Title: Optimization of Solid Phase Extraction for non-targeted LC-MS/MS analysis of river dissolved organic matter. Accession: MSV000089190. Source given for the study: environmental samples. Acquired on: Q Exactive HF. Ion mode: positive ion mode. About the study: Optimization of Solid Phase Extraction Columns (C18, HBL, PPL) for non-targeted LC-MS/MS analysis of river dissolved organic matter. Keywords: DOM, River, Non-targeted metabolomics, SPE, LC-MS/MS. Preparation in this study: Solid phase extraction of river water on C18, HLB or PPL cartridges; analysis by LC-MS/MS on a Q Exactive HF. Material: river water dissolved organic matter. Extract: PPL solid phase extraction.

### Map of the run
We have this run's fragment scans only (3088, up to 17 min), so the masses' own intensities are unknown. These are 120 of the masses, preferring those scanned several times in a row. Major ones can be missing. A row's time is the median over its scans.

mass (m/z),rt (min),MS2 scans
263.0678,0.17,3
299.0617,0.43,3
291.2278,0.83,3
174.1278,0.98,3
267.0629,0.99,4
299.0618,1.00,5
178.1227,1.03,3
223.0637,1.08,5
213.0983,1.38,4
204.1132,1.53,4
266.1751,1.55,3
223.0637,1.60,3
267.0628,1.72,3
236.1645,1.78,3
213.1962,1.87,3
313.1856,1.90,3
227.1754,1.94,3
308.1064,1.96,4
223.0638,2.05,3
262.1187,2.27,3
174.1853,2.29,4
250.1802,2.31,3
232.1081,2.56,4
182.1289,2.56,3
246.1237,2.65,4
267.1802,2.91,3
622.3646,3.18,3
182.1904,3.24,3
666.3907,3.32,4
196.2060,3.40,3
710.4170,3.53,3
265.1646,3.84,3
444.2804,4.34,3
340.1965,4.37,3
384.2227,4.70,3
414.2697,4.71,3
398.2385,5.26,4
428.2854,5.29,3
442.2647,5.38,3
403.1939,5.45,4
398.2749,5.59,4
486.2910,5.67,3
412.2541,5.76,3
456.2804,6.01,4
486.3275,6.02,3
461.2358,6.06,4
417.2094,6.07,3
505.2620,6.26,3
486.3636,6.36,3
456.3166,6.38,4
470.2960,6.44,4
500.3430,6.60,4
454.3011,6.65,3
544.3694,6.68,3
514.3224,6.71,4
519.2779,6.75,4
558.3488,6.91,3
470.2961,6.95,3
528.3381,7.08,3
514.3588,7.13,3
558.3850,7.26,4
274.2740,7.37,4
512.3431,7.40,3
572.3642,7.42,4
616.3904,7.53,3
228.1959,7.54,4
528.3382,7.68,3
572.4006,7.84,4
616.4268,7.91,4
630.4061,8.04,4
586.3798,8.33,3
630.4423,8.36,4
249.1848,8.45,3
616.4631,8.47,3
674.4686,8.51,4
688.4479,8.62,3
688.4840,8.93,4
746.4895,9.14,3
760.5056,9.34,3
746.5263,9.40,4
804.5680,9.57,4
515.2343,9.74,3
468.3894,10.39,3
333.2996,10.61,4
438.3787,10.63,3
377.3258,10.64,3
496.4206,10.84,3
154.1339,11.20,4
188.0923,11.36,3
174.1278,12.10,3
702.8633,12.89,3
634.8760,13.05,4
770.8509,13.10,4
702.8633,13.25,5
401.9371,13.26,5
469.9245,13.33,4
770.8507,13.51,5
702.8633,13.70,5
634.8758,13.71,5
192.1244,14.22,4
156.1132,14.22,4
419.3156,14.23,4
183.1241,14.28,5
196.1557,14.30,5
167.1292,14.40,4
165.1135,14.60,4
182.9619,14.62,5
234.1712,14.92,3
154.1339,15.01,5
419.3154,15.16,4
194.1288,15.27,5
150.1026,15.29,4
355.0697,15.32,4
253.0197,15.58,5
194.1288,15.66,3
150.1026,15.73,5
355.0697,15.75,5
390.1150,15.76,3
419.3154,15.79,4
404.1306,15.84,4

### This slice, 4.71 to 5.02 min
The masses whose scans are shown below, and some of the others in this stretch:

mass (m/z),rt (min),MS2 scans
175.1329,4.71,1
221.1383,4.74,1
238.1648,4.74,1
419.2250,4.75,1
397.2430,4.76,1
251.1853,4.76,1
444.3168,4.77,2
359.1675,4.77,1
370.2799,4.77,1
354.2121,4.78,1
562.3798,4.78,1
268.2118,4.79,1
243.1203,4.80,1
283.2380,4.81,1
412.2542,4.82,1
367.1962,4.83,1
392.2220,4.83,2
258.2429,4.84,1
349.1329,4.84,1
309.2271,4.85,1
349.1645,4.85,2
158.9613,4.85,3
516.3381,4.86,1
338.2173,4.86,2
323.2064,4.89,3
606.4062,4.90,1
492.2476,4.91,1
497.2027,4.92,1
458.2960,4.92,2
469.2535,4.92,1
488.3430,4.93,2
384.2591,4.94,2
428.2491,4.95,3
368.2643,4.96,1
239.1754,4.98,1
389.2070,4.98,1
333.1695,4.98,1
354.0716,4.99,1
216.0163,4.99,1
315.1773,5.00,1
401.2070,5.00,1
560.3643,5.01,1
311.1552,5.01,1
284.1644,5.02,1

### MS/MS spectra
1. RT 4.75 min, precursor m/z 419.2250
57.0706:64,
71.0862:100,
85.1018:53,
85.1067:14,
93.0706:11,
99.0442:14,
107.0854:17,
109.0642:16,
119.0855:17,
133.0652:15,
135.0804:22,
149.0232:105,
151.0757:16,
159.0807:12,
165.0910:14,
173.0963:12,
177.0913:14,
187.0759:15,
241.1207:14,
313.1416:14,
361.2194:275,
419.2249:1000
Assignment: Tentatively CC(C)(C)OC(=O)COCCOCCOCCOCCOCCOCCO (C18H36O9, [M+Na]+). Another ion of the same compound would help confirm this. Estimated probability 0.58.
Peaks: 419.2249 precursor | 361.2194 C16H34NaO7+ | 187.0759 C12H11O2+ | 177.0913 C11H13O2+ | 173.0963 C12H13O+ | 165.0910 C10H13O2+ | 159.0807 C11H11O+ | 151.0757 C9H11O2+ | 149.0232 C8H5O3+ | 135.0804 C9H11O+ | 133.0652 C9H9O+ | 119.0855 C9H11+ | 109.0642 C7H9O+ | 107.0854 C8H11+ | 99.0442 C5H7O2+ | 93.0706 C7H9+ | 85.1018 C6H13+ | 71.0862 C5H11+ | 57.0706 C4H9+

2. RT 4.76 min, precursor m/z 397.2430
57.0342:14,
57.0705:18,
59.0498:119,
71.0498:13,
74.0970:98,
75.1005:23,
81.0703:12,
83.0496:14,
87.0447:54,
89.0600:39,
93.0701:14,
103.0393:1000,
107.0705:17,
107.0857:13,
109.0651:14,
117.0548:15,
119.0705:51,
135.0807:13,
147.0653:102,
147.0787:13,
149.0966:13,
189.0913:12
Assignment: Elutes with scan 1, and together they fit one molecule, C18H36O9, as [M+Na]+ there and [M+H]+ here. That would make the ion C18H37O9+.
Peaks: 147.0653 C6H11O4+ | 119.0705 C5H11O3+ | 103.0393 C4H7O3+ | 87.0447 C4H7O2+ | 59.0498 C3H7O+
Candidates for C18H36O9 [M+H]+, with the chance of each: 0.21 CCCCOCCOCCOCCOCCOCCOCCOCC(=O)O | 0.13 CC(C)(C)OC(=O)COCCOCCOCCOCCOCCOCCO | 0.66 none of these

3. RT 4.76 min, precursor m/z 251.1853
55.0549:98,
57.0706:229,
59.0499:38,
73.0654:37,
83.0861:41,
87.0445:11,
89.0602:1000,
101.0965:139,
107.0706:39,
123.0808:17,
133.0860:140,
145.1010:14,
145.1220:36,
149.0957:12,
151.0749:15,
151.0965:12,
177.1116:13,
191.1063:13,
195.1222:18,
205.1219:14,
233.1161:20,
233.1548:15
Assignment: [M+H]+ of Tetraethyleneglycol monobutyl ether (C12H26O5); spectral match. CCCCOCCOCCOCCOCCO.
Peaks: 195.1222 C8H19O5+ (*OCCOCCOCCOCCO) | 177.1116 C8H17O4+ (*CCOCCOCCOCCO) | 151.0965 C6H15O4+ (*OCCOCCOCCO) | 145.1220 C8H17O2+ (*CCOCCOCCCC) | 133.0860 C6H13O3+ (*CCOCCOCCO) | 107.0706 C4H11O3+ (*OCCOCCO) | 101.0965 C6H13O+ (*CCOCCCC) | 89.0602 C4H9O2+ (*CCOCCO) | 87.0445 C4H7O2+ | 83.0861 C6H11+ | 73.0654 C4H9O+ (*OCCCC) | 59.0499 C3H7O+ | 57.0706 C4H9+ (*CCCC) | 55.0549 C4H7+

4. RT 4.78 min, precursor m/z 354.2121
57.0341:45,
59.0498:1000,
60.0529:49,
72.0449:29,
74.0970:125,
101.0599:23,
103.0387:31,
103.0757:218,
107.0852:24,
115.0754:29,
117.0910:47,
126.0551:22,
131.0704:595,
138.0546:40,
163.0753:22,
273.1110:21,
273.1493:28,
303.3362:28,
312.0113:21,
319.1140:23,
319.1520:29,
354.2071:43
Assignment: Tentative composition C15H32NO8+. Estimated probability 0.70.
Peaks: 131.0704 C6H11O3+ | 117.0910 C6H13O2+ | 103.0757 C5H11O2+ | 59.0498 C3H7O+ | 57.0341 C3H5O+

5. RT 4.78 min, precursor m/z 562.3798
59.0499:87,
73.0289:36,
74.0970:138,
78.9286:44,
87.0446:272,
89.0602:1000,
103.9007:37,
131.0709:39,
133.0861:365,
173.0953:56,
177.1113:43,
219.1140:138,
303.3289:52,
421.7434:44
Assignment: Likely formula C25H52O12 ([M+NH4]+, ion C25H56NO12+). Estimated probability 0.95. Likely class: Organooxygen compounds.
Peaks: 133.0861 C6H13O3+ | 89.0602 C4H9O2+ | 87.0446 C4H7O2+ | 59.0499 C3H7O+
Candidates for C25H52O12 [M+NH4]+, with the chance of each: 0.06 CC(C)OCCOCCOCCOCCOCCOCCOCCOCCOCCOCCOCCO | 0.05 CCOCCOCCOCCOCCOCCOCCOCCOCCOCCOCCOCCOC | 0.04 CC(COCCOCCOCCOCCOCCO)OCC(C)OCC(C)OCCOCCOCCO (in silico) | 0.85 none of these

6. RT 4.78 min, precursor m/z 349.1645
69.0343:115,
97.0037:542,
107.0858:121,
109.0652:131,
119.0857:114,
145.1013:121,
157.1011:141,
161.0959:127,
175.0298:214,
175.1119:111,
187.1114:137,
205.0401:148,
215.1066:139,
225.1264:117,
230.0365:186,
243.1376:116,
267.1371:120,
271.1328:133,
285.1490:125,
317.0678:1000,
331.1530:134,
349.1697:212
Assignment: Likely formula C19H24O6 ([M+H]+, ion C19H25O6+). Estimated probability 0.81.
Peaks: 285.1490 C18H21O3+ | 271.1328 C17H19O3+ | 243.1376 C16H19O2+ | 215.1066 C14H15O2+ | 187.1114 C13H15O+ | 175.1119 C12H15O+ | 161.0959 C11H13O+ | 157.1011 C12H13+ | 145.1013 C11H13+ | 119.0857 C9H11+ | 109.0652 C7H9O+ | 107.0858 C8H11+ | 69.0343 C4H5O+
Candidates for C19H24O6 [M+H]+, with the chance of each: 0.06 Abyssomicin I, CC1CCC(=O)C2=C3OC4(C)C(C)CC3(OC2=O)C(C=CC1O)C4O | 0.03 Eurycomalactone, CC1=CC(=O)C(O)C2(C)C1CC(=O)C1(C)C3C(=O)OC(C3C)C(O)C12 | 0.03 C=C(C)C1CC=C2C(=O)OC(CC3(C)CC(=O)C(CC(=O)C1)O3)C2O | 0.88 none of these

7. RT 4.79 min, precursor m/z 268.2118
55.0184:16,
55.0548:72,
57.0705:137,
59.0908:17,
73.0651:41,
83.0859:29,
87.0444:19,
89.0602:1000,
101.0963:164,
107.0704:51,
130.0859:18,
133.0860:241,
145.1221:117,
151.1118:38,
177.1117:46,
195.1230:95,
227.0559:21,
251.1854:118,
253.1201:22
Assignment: Appears at about the same time as scan 3, and the two masses fit one molecule, C12H26O5, as [M+H]+ there and [M+NH4]+ here. Likely Tetraethyleneglycol monobutyl ether, CCCCOCCOCCOCCOCCO (C12H26O5, [M+NH4]+). Estimated probability 0.89. Likely class: Organooxygen compounds.
Peaks: 251.1854 C12H27O5+ | 195.1230 C8H19O5+ (*OCCOCCOCCOCCO) | 145.1221 C8H17O2+ (*CCOCCOCCCC) | 133.0860 C6H13O3+ (*CCOCCOCCO) | 107.0704 C4H11O3+ (*OCCOCCO) | 101.0963 C6H13O+ (*CCOCCCC) | 89.0602 C4H9O2+ (*CCOCCO) | 73.0651 C4H9O+ (*OCCCC) | 57.0705 C4H9+ (*CCCC) | 55.0548 C4H7+
Candidates for C12H26O5 [M+NH4]+, with the chance of each: 0.89 Tetraethyleneglycol monobutyl ether, CCCCOCCOCCOCCOCCO | 0.11 none of these

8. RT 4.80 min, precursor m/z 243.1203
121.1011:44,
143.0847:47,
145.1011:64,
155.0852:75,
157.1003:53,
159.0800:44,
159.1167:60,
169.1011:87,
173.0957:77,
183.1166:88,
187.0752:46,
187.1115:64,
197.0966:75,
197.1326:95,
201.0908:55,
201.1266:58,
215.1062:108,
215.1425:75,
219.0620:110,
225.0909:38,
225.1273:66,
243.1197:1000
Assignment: Tentative composition C10H20NaO5+. Another ion of the same compound would help confirm this.

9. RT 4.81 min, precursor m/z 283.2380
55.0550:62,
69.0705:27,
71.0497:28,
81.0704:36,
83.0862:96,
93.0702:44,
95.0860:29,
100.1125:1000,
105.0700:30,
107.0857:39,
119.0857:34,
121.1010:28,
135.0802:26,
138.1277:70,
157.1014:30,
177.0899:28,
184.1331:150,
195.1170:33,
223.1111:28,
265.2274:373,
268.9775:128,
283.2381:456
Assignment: Ion formula C16H31N2O2+; adduct and structure open. Estimated probability 0.99.
Peaks: 283.2381 precursor | 265.2274 C16H29N2O+ | 184.1331 C10H18NO2+ | 138.1277 C9H16N+ | 100.1125 C6H14N+ | 93.0702 C7H9+ | 83.0862 C6H11+ | 55.0550 C4H7+

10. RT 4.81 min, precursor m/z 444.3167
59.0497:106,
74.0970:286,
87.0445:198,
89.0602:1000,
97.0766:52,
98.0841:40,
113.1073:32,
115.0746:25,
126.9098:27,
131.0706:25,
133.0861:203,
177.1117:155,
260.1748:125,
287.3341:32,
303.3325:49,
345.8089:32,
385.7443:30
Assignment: Tentative composition C20H46NO9+. Estimated probability 0.75. Likely class: Organooxygen compounds.
Peaks: 177.1117 C8H17O4+ | 133.0861 C6H13O3+ | 89.0602 C4H9O2+ | 87.0445 C4H7O2+ | 59.0497 C3H7O+

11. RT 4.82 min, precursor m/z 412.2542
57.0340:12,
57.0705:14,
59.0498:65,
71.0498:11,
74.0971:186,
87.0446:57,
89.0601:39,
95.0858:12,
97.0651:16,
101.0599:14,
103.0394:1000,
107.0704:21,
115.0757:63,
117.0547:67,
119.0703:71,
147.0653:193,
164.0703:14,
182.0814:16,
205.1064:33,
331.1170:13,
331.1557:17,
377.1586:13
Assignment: Likely formula C18H34O9 ([M+NH4]+, ion C18H38NO9+). Estimated probability 0.83. Likely class: Carboxylic acids and derivatives.
Peaks: 147.0653 C6H11O4+ | 119.0703 C5H11O3+ | 117.0547 C5H9O3+ | 115.0757 C6H11O2+ | 103.0394 C4H7O3+ | 87.0446 C4H7O2+ | 59.0498 C3H7O+
Candidates for C18H34O9 [M+NH4]+, with the chance of each: 0.16 CCOC(=O)COCCOCCOCCOCCOCC(=O)OC(C)(C)C | 0.06 CC(C)(C)OOC(=O)COCCOCCOCCOCC(=O)OC(C)(C)C (in silico) | 0.78 none of these

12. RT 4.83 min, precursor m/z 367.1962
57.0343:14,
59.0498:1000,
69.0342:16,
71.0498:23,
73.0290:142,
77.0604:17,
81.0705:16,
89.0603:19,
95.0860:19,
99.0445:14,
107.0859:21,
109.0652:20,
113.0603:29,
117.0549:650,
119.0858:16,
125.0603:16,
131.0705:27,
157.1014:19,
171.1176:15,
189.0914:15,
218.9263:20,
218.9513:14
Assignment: Likely formula C16H30O9 ([M+H]+, ion C16H31O9+). Estimated probability 0.75.
Peaks: 117.0549 C5H9O3+ | 73.0290 C3H5O2+ | 59.0498 C3H7O+

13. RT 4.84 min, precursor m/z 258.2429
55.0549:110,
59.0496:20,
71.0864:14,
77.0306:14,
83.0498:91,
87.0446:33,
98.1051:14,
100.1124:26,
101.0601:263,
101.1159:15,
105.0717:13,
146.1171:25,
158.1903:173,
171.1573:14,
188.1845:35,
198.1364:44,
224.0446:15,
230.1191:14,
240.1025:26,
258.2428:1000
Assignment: Likely formula C15H32NO2 ([M]+, ion C15H32NO2+). Estimated probability 0.75.
Peaks: 258.2428 precursor | 158.1903 C10H24N+ | 146.1171 C7H16NO2+ | 101.0601 C5H9O2+ | 100.1124 C6H14N+ | 87.0446 C4H7O2+ | 83.0498 C5H7O+ | 71.0864 C5H11+ | 59.0496 C3H7O+ | 55.0549 C4H7+
Candidates for C15H32NO2 [M]+, with the chance of each: 0.20 CCCCCCCC[N+](C)(C)CCCCC(=O)O (in silico) | 0.80 none of these

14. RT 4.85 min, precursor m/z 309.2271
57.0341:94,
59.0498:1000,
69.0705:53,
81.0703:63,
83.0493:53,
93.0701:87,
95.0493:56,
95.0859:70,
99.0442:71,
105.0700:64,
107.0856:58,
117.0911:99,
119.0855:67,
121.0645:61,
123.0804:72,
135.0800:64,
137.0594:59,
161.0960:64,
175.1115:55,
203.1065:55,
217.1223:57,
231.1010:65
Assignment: Likely formula C15H32O6 ([M+H]+, ion C15H33O6+). Estimated probability 0.83.
Peaks: 161.0960 C11H13O+ | 137.0594 C8H9O2+ | 135.0800 C9H11O+ | 123.0804 C8H11O+ | 121.0645 C8H9O+ | 119.0855 C9H11+ | 117.0911 C6H13O2+ | 107.0856 C8H11+ | 105.0700 C8H9+ | 99.0442 C5H7O2+ | 95.0859 C7H11+ | 95.0493 C6H7O+ | 93.0701 C7H9+ | 83.0493 C5H7O+ | 81.0703 C6H9+ | 69.0705 C5H9+ | 59.0498 C3H7O+ | 57.0341 C3H5O+
Candidates for C15H32O6 [M+H]+, with the chance of each: 0.22 PPG (5), CC(O)COC(C)COC(C)COC(C)COC(C)CO | 0.78 none of these

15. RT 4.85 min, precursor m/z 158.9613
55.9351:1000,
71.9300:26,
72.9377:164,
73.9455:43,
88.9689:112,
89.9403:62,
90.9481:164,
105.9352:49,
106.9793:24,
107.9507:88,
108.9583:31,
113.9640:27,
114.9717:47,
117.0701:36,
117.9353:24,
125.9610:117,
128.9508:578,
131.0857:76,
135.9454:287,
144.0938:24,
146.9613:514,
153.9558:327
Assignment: Reads as salt cluster ion. Estimated probability 0.80.

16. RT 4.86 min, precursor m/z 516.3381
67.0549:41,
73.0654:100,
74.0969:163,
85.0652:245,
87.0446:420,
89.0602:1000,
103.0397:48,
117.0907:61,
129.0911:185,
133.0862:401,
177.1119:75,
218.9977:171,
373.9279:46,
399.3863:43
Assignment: Tentatively C=CCOCCOCCOCCOCCOCCOCCOCCOCCOCCOCCO (C23H46O11, [M+NH4]+). Estimated probability 0.59. Likely class: Organooxygen compounds.
Peaks: 177.1119 C8H17O4+ | 133.0862 C6H13O3+ | 129.0911 C7H13O2+ | 117.0907 C6H13O2+ | 103.0397 C4H7O3+ | 89.0602 C4H9O2+ | 87.0446 C4H7O2+ | 85.0652 C5H9O+ | 73.0654 C4H9O+ | 67.0549 C5H7+
Candidates for C23H46O11 [M+NH4]+, with the chance of each: 0.59 C=CCOCCOCCOCCOCCOCCOCCOCCOCCOCCOCCO | 0.41 none of these

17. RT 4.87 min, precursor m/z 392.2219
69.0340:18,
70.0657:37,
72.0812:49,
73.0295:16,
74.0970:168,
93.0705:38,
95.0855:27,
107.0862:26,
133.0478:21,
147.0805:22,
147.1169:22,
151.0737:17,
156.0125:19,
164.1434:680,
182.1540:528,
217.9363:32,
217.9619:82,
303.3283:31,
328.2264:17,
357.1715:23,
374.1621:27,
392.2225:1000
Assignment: Tentatively Trospium, O=C(OC1CC2CCC(C1)[N+]21CCCC1)C(O)(c1ccccc1)c1ccccc1 (C25H30NO3, [M]+). Estimated probability 0.69.
Peaks: 392.2225 precursor | 182.1540 C11H20NO+ | 164.1434 C11H18N+ | 95.0855 C7H11+ | 93.0705 C7H9+ | 74.0970 C4H12N+ | 72.0812 C4H10N+ | 70.0657 C4H8N+
Candidates for C25H30NO3 [M]+, with the chance of each: 0.69 Trospium, O=C(OC1CC2CCC(C1)[N+]21CCCC1)C(O)(c1ccccc1)c1ccccc1 | 0.31 none of these

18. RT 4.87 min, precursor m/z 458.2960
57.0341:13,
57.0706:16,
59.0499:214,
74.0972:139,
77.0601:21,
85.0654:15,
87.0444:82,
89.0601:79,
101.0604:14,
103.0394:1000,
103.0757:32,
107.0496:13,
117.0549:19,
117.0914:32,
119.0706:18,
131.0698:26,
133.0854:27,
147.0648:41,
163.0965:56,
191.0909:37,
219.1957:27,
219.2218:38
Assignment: Likely formula C20H40O10 ([M+NH4]+, ion C20H44NO10+). Estimated probability 0.98.
Peaks: 163.0965 C7H15O4+ | 147.0648 C6H11O4+ | 103.0394 C4H7O3+ | 89.0601 C4H9O2+ | 87.0444 C4H7O2+ | 59.0499 C3H7O+
Candidates for C20H40O10 [M+NH4]+, with the chance of each: 0.44 CC(C)(C)OC(=O)COCCOCCOCCOCCOCCOCCOCCO | 0.04 CCCCOC(=O)COCCOCCOCCOCCOCCOCCOCCO | 0.52 none of these

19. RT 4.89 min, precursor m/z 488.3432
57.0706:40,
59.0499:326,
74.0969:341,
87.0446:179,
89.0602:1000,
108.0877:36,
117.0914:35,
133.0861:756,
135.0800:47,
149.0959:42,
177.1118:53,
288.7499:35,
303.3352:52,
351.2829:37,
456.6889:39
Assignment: Ion formula C22H50NO10+; adduct and structure open. Estimated probability 0.96. Likely class: Organooxygen compounds.
Peaks: 177.1118 C8H17O4+ | 149.0959 C10H13O+ | 135.0800 C9H11O+ | 133.0861 C6H13O3+ | 89.0602 C4H9O2+ | 87.0446 C4H7O2+ | 59.0499 C3H7O+ | 57.0706 C4H9+

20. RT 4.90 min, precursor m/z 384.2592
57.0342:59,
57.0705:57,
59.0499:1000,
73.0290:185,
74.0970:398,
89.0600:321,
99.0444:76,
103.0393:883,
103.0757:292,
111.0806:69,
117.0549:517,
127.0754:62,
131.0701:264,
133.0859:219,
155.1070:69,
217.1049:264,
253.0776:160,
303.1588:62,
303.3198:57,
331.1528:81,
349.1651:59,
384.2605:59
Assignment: Ion formula C17H38NO8+; adduct and structure open. Estimated probability 0.91.
Peaks: 384.2605 precursor | 155.1070 C9H15O2+ | 133.0859 C6H13O3+ | 131.0701 C6H11O3+ | 127.0754 C7H11O2+ | 117.0549 C5H9O3+ | 111.0806 C7H11O+ | 103.0757 C5H11O2+ | 103.0393 C4H7O3+ | 99.0444 C5H7O2+ | 89.0600 C4H9O2+ | 73.0290 C3H5O2+ | 59.0499 C3H7O+ | 57.0705 C4H9+ | 57.0342 C3H5O+

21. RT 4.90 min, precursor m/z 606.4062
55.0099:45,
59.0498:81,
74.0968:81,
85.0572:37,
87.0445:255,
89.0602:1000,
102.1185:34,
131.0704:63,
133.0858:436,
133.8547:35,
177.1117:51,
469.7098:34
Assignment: Likely formula C27H56O13 ([M+NH4]+, ion C27H60NO13+). Estimated probability 0.96. Likely class: Organooxygen compounds.
Peaks: 177.1117 C8H17O4+ | 133.0858 C6H13O3+ | 131.0704 C6H11O3+ | 89.0602 C4H9O2+ | 87.0445 C4H7O2+ | 59.0498 C3H7O+

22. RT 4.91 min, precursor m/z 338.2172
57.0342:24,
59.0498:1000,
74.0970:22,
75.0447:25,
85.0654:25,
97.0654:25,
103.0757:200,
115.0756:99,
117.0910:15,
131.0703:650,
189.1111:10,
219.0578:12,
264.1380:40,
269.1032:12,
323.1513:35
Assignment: Tentative composition C15H32NO7+. Estimated probability 0.75.
Peaks: 131.0703 C6H11O3+ | 115.0756 C6H11O2+ | 103.0757 C5H11O2+ | 59.0498 C3H7O+

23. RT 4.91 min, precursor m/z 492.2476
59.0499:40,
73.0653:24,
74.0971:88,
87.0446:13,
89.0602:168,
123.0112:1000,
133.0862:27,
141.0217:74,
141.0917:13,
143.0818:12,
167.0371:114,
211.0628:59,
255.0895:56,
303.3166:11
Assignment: Tentative composition C19H42NO11S+. Estimated probability 0.66.
Peaks: 167.0371 C5H11O4S+ | 141.0217 C3H9O4S+ | 123.0112 C3H7O3S+ | 89.0602 C4H9O2+
Candidates for C19H38O11S [M+NH4]+, with the chance of each: 0.20 CC(C)(C)OC(=O)COCCOCCOCCOCCOCCOCCOS(C)(=O)=O (in silico) | 0.80 none of these

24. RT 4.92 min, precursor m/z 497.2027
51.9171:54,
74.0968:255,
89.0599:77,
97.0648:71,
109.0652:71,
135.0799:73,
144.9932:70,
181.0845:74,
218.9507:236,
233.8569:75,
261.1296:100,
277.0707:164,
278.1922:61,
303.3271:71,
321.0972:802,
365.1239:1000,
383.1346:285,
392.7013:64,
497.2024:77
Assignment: By mass alone: 109.0652 C7H9O+, 97.0648 C6H9O+, 89.0599 C4H9O2+, 74.0968 C4H12N+. Formula: undetermined. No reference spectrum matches.

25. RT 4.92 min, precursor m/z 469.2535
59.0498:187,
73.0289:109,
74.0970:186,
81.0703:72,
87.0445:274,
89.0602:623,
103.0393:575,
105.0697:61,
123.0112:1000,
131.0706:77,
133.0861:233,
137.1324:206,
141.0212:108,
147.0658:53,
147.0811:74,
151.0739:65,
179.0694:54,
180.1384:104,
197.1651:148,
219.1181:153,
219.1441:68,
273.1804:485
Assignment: By mass alone: 147.0658 C6H11O4+, 137.1324 C10H17+, 133.0861 C6H13O3+, 131.0706 C6H11O3+, 105.0697 C8H9+, 103.0393 C4H7O3+, 89.0602 C4H9O2+, 87.0445 C4H7O2+, 81.0703 C6H9+, 74.0970 C4H12N+, 73.0289 C3H5O2+. Commonly read as 133.0861 (polyethylene glycol unit), 89.0602 (polyethylene glycol unit), though other structures fit. Formula: undetermined. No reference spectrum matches.

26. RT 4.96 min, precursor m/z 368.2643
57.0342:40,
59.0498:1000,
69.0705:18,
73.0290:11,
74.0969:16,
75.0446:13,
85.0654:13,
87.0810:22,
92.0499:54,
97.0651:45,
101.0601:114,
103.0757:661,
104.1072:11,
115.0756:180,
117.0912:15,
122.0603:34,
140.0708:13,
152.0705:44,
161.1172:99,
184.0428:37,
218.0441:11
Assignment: Likely formula C17H34O7 ([M+NH4]+, ion C17H38NO7+). Estimated probability 0.97.
Peaks: 161.1172 C8H17O3+ | 152.0705 C8H10NO2+ | 115.0756 C6H11O2+ | 103.0757 C5H11O2+ | 101.0601 C5H9O2+ | 97.0651 C6H9O+ | 59.0498 C3H7O+

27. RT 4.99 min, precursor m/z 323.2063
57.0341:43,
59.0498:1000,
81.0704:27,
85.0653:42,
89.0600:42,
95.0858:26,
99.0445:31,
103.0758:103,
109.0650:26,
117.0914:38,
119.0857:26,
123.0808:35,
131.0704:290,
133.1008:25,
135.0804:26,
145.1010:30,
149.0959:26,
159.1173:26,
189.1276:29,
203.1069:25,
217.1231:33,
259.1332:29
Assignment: Likely formula C15H30O7 ([M+H]+, ion C15H31O7+). Estimated probability 0.95.
Peaks: 131.0704 C6H11O3+ | 103.0758 C5H11O2+ | 89.0600 C4H9O2+ | 85.0653 C5H9O+ | 59.0498 C3H7O+ | 57.0341 C3H5O+

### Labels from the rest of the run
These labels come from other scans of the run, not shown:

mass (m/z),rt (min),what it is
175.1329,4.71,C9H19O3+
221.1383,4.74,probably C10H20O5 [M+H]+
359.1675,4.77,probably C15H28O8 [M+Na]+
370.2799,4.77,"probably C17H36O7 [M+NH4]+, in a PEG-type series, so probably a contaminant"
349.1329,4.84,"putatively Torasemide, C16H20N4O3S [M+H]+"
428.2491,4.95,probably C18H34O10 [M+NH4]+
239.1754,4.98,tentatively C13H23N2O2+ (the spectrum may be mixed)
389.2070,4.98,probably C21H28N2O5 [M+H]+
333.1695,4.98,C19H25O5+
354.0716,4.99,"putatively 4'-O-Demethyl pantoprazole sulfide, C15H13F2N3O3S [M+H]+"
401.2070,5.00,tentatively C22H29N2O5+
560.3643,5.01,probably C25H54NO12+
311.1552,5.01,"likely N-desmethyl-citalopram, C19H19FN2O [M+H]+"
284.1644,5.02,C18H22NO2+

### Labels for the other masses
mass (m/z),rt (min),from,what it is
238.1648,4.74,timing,probably [M+NH4]+ of the molecule that gives 221.1383 (C10H20O5)
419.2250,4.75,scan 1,"tentatively CC(C)(C)OC(=O)COCCOCCOCCOCCOCCOCCO, C18H36O9 [M+Na]+, usually a lab contaminant"
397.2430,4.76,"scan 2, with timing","probably [M+H]+ of the molecule that gives 419.2250 (tentatively CC(C)(C)OC(=O)COCCOCCOCCOCCOCCOCCO), usually a lab contaminant"
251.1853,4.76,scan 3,"putatively Tetraethyleneglycol monobutyl ether, C12H26O5 [M+H]+, usually a lab contaminant"
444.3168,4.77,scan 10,"tentatively C20H46NO9+, in a PEG-type series, so probably a contaminant"
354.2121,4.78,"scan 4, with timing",probably [M+NH4]+ of the molecule that gives 359.1675 (C15H28O8)
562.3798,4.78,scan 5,probably C25H52O12 [M+NH4]+
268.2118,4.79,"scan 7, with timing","probably [M+NH4]+ of the molecule that gives 251.1853 (putatively Tetraethyleneglycol monobutyl ether), usually a lab contaminant"
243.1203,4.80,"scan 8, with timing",probably [M+Na]+ of the molecule that gives 221.1383 (C10H20O5)
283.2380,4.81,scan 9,C16H31N2O2+
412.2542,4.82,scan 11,probably C18H34O9 [M+NH4]+
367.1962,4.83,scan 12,probably C16H30O9 [M+H]+
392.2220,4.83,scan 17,"tentatively Trospium, C25H30NO3 [M]+"
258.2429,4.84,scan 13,probably C15H32NO2 [M]+
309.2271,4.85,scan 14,probably C15H32O6 [M+H]+
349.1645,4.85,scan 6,probably C19H24O6 [M+H]+
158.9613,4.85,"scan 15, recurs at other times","probably a salt cluster ion (perhaps background, or a peak's tail)"
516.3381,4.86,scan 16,"tentatively C=CCOCCOCCOCCOCCOCCOCCOCCOCCOCCOCCO, C23H46O11 [M+NH4]+, usually a lab contaminant"
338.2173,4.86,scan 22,tentatively C15H32NO7+
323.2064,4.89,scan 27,probably C15H30O7 [M+H]+
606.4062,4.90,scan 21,probably C27H56O13 [M+NH4]+
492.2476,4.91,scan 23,"tentatively C19H42NO11S+, in a PEG-type series, so probably a contaminant"
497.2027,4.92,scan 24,unassigned
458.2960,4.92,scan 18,"probably C20H40O10 [M+NH4]+, in a PEG-type series, so probably a contaminant"
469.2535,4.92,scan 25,unassigned
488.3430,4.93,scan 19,"C22H50NO10+, in a PEG-type series, so probably a contaminant"
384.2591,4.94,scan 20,"C17H38NO8+, in a PEG-type series, so probably a contaminant"
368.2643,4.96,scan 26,probably C17H34O7 [M+NH4]+
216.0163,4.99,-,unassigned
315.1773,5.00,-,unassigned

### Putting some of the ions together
- At 4.74 min, 3 masses probably come from one molecule, C10H20O5: 221.1383 [M+H]+, 243.1203 [M+Na]+ and 238.1648 [M+NH4]+.
- At 4.75 min, 2 masses probably come from one molecule, tentatively CC(C)(C)OC(=O)COCCOCCOCCOCCOCCOCCO (C18H36O9), usually a lab contaminant: 419.2250 [M+Na]+ and 397.2430 [M+H]+.
- At 4.76 min, 2 masses probably come from one molecule, putatively Tetraethyleneglycol monobutyl ether (C12H26O5), usually a lab contaminant: 251.1853 [M+H]+ and 268.2118 [M+NH4]+.
- At 4.77 min, 2 masses probably come from one molecule, C15H28O8: 359.1675 [M+Na]+ and 354.2121 [M+NH4]+.